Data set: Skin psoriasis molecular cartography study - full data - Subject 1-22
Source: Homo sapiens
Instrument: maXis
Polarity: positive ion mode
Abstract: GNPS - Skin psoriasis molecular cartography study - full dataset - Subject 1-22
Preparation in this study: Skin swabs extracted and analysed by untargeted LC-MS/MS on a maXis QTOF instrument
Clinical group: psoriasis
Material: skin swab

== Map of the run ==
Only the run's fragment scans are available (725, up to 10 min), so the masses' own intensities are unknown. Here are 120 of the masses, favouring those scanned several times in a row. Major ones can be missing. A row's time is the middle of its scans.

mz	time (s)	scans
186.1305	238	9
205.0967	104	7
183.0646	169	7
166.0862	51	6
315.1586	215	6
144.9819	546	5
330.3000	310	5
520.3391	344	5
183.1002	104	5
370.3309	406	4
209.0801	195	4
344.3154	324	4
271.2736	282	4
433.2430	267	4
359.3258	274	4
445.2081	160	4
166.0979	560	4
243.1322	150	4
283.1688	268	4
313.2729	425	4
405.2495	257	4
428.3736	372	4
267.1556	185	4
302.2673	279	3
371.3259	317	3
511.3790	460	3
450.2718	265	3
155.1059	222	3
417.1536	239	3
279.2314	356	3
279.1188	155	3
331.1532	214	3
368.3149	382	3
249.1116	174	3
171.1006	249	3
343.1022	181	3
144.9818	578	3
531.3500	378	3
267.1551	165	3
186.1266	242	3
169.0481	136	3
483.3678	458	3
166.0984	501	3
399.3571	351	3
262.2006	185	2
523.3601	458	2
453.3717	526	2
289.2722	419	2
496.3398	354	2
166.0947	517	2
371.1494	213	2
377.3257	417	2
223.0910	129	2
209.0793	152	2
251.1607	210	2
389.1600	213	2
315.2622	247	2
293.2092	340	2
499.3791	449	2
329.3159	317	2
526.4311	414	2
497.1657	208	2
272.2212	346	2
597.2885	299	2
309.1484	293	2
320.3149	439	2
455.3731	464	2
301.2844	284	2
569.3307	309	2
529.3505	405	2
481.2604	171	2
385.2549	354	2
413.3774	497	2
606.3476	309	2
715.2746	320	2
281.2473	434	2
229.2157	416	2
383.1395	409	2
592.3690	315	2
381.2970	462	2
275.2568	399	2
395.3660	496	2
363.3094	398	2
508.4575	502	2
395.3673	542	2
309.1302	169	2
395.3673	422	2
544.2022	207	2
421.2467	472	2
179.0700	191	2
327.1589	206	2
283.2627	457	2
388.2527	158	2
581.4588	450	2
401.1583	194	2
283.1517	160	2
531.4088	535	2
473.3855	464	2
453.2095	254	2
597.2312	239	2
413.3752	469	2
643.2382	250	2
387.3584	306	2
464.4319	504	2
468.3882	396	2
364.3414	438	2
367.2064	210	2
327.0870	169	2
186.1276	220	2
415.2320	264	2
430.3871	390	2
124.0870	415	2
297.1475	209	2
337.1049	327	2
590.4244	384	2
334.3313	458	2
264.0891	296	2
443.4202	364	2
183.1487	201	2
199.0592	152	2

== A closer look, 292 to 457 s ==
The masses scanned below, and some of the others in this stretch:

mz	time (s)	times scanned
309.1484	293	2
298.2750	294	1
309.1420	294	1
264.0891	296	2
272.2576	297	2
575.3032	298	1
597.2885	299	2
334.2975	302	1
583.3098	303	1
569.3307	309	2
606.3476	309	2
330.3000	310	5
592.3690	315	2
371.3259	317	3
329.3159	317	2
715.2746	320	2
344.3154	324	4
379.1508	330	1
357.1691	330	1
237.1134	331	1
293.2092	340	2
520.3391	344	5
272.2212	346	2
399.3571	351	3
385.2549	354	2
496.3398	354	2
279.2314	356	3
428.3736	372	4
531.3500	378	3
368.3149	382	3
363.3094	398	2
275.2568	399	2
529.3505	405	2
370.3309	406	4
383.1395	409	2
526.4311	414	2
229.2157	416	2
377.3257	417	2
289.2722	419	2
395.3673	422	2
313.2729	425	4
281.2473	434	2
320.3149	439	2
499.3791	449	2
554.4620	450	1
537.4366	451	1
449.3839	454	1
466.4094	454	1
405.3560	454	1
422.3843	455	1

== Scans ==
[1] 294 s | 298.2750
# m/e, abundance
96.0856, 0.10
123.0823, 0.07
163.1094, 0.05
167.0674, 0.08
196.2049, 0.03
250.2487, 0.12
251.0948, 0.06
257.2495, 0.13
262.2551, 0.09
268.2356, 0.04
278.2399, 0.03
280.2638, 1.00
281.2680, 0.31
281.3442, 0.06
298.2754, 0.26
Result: Ion C18H36NO2+, likely [M+H]+ of C18H35NO2; structure open. This scan alone may not settle the call.
Assigned peaks:
  298.2754 C18H36NO2+ precursor
  280.2638 C18H34NO+

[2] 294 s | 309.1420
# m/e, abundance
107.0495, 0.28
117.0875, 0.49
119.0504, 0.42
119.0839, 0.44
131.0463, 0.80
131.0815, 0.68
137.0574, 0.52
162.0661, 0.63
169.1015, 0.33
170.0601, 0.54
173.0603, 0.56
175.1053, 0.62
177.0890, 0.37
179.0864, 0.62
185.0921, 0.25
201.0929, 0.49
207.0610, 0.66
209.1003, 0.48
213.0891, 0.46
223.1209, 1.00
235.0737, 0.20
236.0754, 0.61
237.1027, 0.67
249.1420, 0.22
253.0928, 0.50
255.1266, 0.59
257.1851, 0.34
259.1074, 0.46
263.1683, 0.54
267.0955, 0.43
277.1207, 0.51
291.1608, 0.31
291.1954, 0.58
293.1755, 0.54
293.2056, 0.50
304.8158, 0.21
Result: Precursor loses C3H6 to 267.0955. By mass alone: 169.1015 C13H13+.

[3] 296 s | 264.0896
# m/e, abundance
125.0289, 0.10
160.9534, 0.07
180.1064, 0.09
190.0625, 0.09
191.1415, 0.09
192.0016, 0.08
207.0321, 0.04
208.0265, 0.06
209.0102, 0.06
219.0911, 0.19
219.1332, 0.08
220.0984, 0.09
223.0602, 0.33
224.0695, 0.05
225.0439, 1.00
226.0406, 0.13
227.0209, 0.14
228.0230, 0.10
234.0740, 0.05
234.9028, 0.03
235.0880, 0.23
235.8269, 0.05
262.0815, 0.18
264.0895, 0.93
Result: Likely siloxane background ion. This scan alone may not settle the call.

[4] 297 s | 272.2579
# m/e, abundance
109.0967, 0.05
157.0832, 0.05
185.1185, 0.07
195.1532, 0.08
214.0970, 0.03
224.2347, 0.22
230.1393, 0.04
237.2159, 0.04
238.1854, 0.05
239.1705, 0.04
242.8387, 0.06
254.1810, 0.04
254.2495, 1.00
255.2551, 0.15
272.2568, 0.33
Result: Ion C16H34NO2+, likely [M+H]+ of C16H33NO2; structure open. This scan alone may not settle the call.
Assigned peaks:
  272.2568 C16H34NO2+ precursor
  254.2495 C16H32NO+

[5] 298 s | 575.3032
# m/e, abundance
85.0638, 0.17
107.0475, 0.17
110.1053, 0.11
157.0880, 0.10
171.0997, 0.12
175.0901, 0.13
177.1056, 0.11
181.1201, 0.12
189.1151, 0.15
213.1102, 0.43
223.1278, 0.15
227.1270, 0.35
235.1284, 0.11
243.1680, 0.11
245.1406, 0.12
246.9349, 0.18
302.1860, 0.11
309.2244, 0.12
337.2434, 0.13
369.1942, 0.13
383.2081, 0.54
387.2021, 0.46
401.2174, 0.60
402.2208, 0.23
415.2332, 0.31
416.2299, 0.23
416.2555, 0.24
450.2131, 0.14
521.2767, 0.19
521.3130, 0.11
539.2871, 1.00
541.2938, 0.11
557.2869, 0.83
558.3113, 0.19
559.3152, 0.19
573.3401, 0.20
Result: Composition C28H47O12+; not identified further. This scan alone may not settle the call.

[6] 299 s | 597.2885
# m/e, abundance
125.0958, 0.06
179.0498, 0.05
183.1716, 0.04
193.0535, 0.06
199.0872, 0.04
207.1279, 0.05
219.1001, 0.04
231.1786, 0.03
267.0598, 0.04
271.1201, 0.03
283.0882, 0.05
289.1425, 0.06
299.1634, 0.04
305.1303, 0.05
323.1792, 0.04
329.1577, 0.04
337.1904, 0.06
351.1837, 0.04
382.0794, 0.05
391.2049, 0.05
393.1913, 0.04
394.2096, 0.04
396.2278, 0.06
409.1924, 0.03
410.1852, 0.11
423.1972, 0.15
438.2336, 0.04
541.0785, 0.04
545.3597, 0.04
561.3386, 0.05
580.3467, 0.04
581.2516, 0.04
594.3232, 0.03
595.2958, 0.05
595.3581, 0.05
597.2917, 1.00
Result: Composition C28H46NaO12+; not identified further. This ion alone may not settle the call.

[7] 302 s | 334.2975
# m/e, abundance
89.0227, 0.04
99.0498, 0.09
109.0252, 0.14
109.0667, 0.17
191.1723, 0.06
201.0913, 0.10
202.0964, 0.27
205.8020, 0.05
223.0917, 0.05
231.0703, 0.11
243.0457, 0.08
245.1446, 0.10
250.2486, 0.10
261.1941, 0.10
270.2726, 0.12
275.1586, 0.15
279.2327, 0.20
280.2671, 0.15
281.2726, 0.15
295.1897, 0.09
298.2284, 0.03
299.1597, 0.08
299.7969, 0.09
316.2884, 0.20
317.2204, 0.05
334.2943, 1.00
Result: Best ion formula, uncertain: C18H40NO4+. This scan alone may not settle the call.

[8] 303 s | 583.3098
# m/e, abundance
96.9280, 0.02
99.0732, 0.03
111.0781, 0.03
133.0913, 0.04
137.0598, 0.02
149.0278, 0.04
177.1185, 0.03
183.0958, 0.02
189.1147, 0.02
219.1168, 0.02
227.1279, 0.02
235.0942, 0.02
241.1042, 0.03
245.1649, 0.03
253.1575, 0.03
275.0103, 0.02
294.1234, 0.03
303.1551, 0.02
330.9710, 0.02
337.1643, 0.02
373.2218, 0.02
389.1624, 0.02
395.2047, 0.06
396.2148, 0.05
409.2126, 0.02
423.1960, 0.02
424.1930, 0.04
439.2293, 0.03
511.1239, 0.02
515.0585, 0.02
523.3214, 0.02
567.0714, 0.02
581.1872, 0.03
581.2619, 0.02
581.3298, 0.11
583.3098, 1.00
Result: Best ion formula, uncertain: C28H48NaO11+. This ion alone may not settle the call.

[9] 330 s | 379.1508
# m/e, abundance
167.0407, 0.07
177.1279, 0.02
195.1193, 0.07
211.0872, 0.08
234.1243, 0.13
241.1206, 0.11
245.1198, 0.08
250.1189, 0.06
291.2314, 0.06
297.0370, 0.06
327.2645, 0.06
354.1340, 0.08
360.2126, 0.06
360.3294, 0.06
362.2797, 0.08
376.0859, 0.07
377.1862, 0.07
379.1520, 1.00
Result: Best ion formula, uncertain: C21H24NaO5+. This ion alone may not settle the call.

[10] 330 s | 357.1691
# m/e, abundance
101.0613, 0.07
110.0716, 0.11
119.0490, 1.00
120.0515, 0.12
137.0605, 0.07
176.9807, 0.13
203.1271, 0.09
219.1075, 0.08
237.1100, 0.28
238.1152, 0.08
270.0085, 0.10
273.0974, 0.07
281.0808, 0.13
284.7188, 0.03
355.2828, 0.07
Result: Best ion formula, uncertain: C21H25O5+. This scan alone may not settle the call.
Assigned peaks:
  237.1100 C13H17O4+
  203.1271 C10H19O4+
  137.0605 C8H9O2+
  119.0490 C8H7O+

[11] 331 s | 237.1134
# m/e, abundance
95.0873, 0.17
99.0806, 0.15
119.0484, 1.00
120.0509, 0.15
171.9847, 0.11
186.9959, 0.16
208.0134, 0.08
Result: Best ion formula, uncertain: C13H17O4+.
Assigned peaks:
  119.0484 C8H7O+
  99.0806 C6H11O+

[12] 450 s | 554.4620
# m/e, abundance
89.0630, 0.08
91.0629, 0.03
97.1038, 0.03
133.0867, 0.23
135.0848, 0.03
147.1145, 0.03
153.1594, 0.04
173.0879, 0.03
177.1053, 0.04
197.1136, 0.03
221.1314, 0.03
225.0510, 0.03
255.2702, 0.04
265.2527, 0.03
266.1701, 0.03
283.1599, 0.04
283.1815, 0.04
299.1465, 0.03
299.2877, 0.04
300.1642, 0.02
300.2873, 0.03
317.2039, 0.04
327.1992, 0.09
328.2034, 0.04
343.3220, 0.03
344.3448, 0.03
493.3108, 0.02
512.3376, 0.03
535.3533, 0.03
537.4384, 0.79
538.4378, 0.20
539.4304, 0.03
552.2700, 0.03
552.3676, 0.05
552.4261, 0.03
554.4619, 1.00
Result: Best ion formula, uncertain: C29H64NO8+. This ion alone may not settle the call.
Assigned peaks:
  554.4619 C29H64NO8+ precursor
  537.4384 C29H61O8+
  327.1992 C14H31O8+

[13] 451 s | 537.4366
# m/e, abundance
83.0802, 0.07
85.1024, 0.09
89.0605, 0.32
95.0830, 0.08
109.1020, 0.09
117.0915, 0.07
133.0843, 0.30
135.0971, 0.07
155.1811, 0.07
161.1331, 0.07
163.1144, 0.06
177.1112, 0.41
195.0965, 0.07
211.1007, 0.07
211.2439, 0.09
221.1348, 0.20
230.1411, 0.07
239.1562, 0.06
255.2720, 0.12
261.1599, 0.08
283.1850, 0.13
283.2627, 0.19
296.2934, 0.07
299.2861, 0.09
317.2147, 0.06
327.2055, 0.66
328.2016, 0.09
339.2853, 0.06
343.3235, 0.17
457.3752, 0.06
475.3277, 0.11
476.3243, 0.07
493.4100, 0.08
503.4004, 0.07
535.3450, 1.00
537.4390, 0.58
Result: Composition C29H61O8+; not identified further. This scan alone may not settle the call.

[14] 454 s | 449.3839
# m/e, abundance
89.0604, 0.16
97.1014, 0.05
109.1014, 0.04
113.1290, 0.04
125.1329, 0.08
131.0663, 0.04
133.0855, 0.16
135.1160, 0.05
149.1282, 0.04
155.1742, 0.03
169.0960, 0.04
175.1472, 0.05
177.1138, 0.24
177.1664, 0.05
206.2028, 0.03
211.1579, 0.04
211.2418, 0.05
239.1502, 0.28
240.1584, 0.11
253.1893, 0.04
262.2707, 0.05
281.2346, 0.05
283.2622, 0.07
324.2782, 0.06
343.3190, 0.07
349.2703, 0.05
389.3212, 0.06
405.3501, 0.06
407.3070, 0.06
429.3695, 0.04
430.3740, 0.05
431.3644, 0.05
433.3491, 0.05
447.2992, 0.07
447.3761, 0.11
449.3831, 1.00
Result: Ion C25H53O6+, likely [M+H]+ of C25H52O6; structure open.

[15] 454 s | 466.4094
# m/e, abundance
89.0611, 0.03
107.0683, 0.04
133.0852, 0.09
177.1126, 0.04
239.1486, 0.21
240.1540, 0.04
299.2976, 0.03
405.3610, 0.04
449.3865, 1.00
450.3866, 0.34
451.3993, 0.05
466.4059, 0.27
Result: Appears at about the same time as scan 14, and together they fit one molecule, C25H52O6, as [M+H]+ there and [M+NH4]+ here. That would make the ion C25H56NO6+.
Assigned peaks:
  466.4059 C25H56NO6+ precursor
  449.3865 C25H53O6+
  239.1486 C10H23O6+

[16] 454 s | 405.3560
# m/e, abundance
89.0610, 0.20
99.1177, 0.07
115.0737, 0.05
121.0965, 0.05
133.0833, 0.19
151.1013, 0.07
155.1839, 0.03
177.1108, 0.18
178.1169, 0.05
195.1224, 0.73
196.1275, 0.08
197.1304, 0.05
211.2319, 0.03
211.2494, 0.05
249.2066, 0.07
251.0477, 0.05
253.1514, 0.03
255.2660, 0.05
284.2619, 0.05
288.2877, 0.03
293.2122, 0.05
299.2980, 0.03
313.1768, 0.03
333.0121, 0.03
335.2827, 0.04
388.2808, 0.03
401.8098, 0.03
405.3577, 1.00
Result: Ion C23H49O5+, likely [M+H]+ of C23H48O5; structure open. This scan alone may not settle the call.
Assigned peaks:
  405.3577 C23H49O5+ precursor
  255.2660 C17H35O+
  249.2066 C13H29O4+
  195.1224 C8H19O5+
  99.1177 C7H15+
Possible structures for C23H48O5 [M+H]+ (probability):
  2-[2-[2-(2-pentadecoxyethoxy)ethoxy]ethoxy]ethanol, CCCCCCCCCCCCCCCOCCOCCOCCOCCO 25%
  2-[2-[2-(4-tridecoxybutoxy)ethoxy]ethoxy]ethanol, CCCCCCCCCCCCCOCCCCOCCOCCOCCO 4%
  1-[2-[2-[2-(2-pentoxyethoxy)ethoxy]ethoxy]ethoxy]decane, CCCCCCCCCCOCCOCCOCCOCCOCCCCC 4%
  1-[2-[2-[2-(2-heptoxyethoxy)ethoxy]ethoxy]ethoxy]octane, CCCCCCCCOCCOCCOCCOCCOCCCCCCC 3%
  2-[2-[2-(2-pentadecan-8-yloxyethoxy)ethoxy]ethoxy]ethanol, CCCCCCCC(CCCCCCC)OCCOCCOCCOCCO 3%
  none of these 61%

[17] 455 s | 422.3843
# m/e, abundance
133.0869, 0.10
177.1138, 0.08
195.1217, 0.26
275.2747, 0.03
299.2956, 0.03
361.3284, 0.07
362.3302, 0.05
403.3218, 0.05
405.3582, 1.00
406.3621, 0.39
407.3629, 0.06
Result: Comes out with scan 16, and the two masses fit one molecule, C23H48O5, as [M+H]+ there and [M+NH4]+ here. Tentatively 2-[2-[2-(2-pentadecoxyethoxy)ethoxy]ethoxy]ethanol, CCCCCCCCCCCCCCCOCCOCCOCCOCCO or a related isomer (C23H48O5, [M+NH4]+). Class: Organooxygen compounds.
Assigned peaks:
  405.3582 C23H49O5+
  361.3284 C21H45O4+
  195.1217 C8H19O5+

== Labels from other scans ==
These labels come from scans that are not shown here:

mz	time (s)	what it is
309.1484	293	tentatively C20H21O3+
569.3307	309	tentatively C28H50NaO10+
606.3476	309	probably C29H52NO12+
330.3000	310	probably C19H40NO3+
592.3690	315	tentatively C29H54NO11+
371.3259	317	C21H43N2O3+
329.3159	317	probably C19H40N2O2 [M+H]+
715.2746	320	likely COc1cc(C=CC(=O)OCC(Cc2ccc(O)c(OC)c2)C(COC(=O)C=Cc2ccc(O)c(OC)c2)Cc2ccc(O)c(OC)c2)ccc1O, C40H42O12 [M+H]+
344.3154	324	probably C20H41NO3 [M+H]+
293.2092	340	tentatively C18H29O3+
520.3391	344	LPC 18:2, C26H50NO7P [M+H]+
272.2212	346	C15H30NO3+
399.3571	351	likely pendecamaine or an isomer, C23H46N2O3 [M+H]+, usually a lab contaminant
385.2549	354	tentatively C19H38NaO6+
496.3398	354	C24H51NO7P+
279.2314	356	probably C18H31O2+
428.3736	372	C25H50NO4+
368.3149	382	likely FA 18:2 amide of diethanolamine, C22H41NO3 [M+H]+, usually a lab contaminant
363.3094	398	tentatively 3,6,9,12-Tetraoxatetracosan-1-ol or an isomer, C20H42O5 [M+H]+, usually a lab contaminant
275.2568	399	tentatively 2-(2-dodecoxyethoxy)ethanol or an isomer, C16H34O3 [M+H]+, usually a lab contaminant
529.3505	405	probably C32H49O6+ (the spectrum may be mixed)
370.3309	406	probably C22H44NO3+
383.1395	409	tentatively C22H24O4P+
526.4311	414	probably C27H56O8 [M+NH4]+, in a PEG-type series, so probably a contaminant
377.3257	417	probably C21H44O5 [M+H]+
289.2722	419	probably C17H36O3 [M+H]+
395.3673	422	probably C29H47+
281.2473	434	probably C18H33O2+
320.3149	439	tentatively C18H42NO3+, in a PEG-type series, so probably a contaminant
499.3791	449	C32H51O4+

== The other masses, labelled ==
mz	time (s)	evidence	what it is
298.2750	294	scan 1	probably C18H35NO2 [M+H]+
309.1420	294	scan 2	unassigned
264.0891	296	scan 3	probably a siloxane background ion
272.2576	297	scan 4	probably C16H33NO2 [M+H]+
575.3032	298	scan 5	probably C28H47O12+
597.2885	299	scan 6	probably C28H46NaO12+
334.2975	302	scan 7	tentatively C18H40NO4+
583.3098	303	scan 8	tentatively C28H48NaO11+
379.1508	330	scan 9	tentatively C21H24NaO5+
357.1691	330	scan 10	tentatively C21H25O5+
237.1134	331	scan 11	tentatively C13H17O4+
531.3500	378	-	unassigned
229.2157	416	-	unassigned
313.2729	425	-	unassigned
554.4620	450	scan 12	tentatively C29H64NO8+
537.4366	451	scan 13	probably C29H61O8+
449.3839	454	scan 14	probably C25H52O6 [M+H]+
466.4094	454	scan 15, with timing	probably [M+NH4]+ of the molecule that gives 449.3839 (C25H52O6)
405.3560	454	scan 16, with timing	probably [M+H]+ of the molecule that gives 422.3843 (C23H48O5), usually a lab contaminant
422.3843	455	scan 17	tentatively 2-[2-[2-(2-pentadecoxyethoxy)ethoxy]ethoxy]ethanol or an isomer, C23H48O5 [M+NH4]+, usually a lab contaminant

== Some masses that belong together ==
- At 454 s, 2 masses probably come from one molecule, C25H52O6: 449.3839 [M+H]+ and 466.4094 [M+NH4]+.
- At 455 s, 2 masses probably come from one molecule, tentatively 2-[2-[2-(2-pentadecoxyethoxy)ethoxy]ethoxy]ethanol or an isomer (C23H48O5), usually a lab contaminant: 422.3843 [M+NH4]+ and 405.3560 [M+H]+.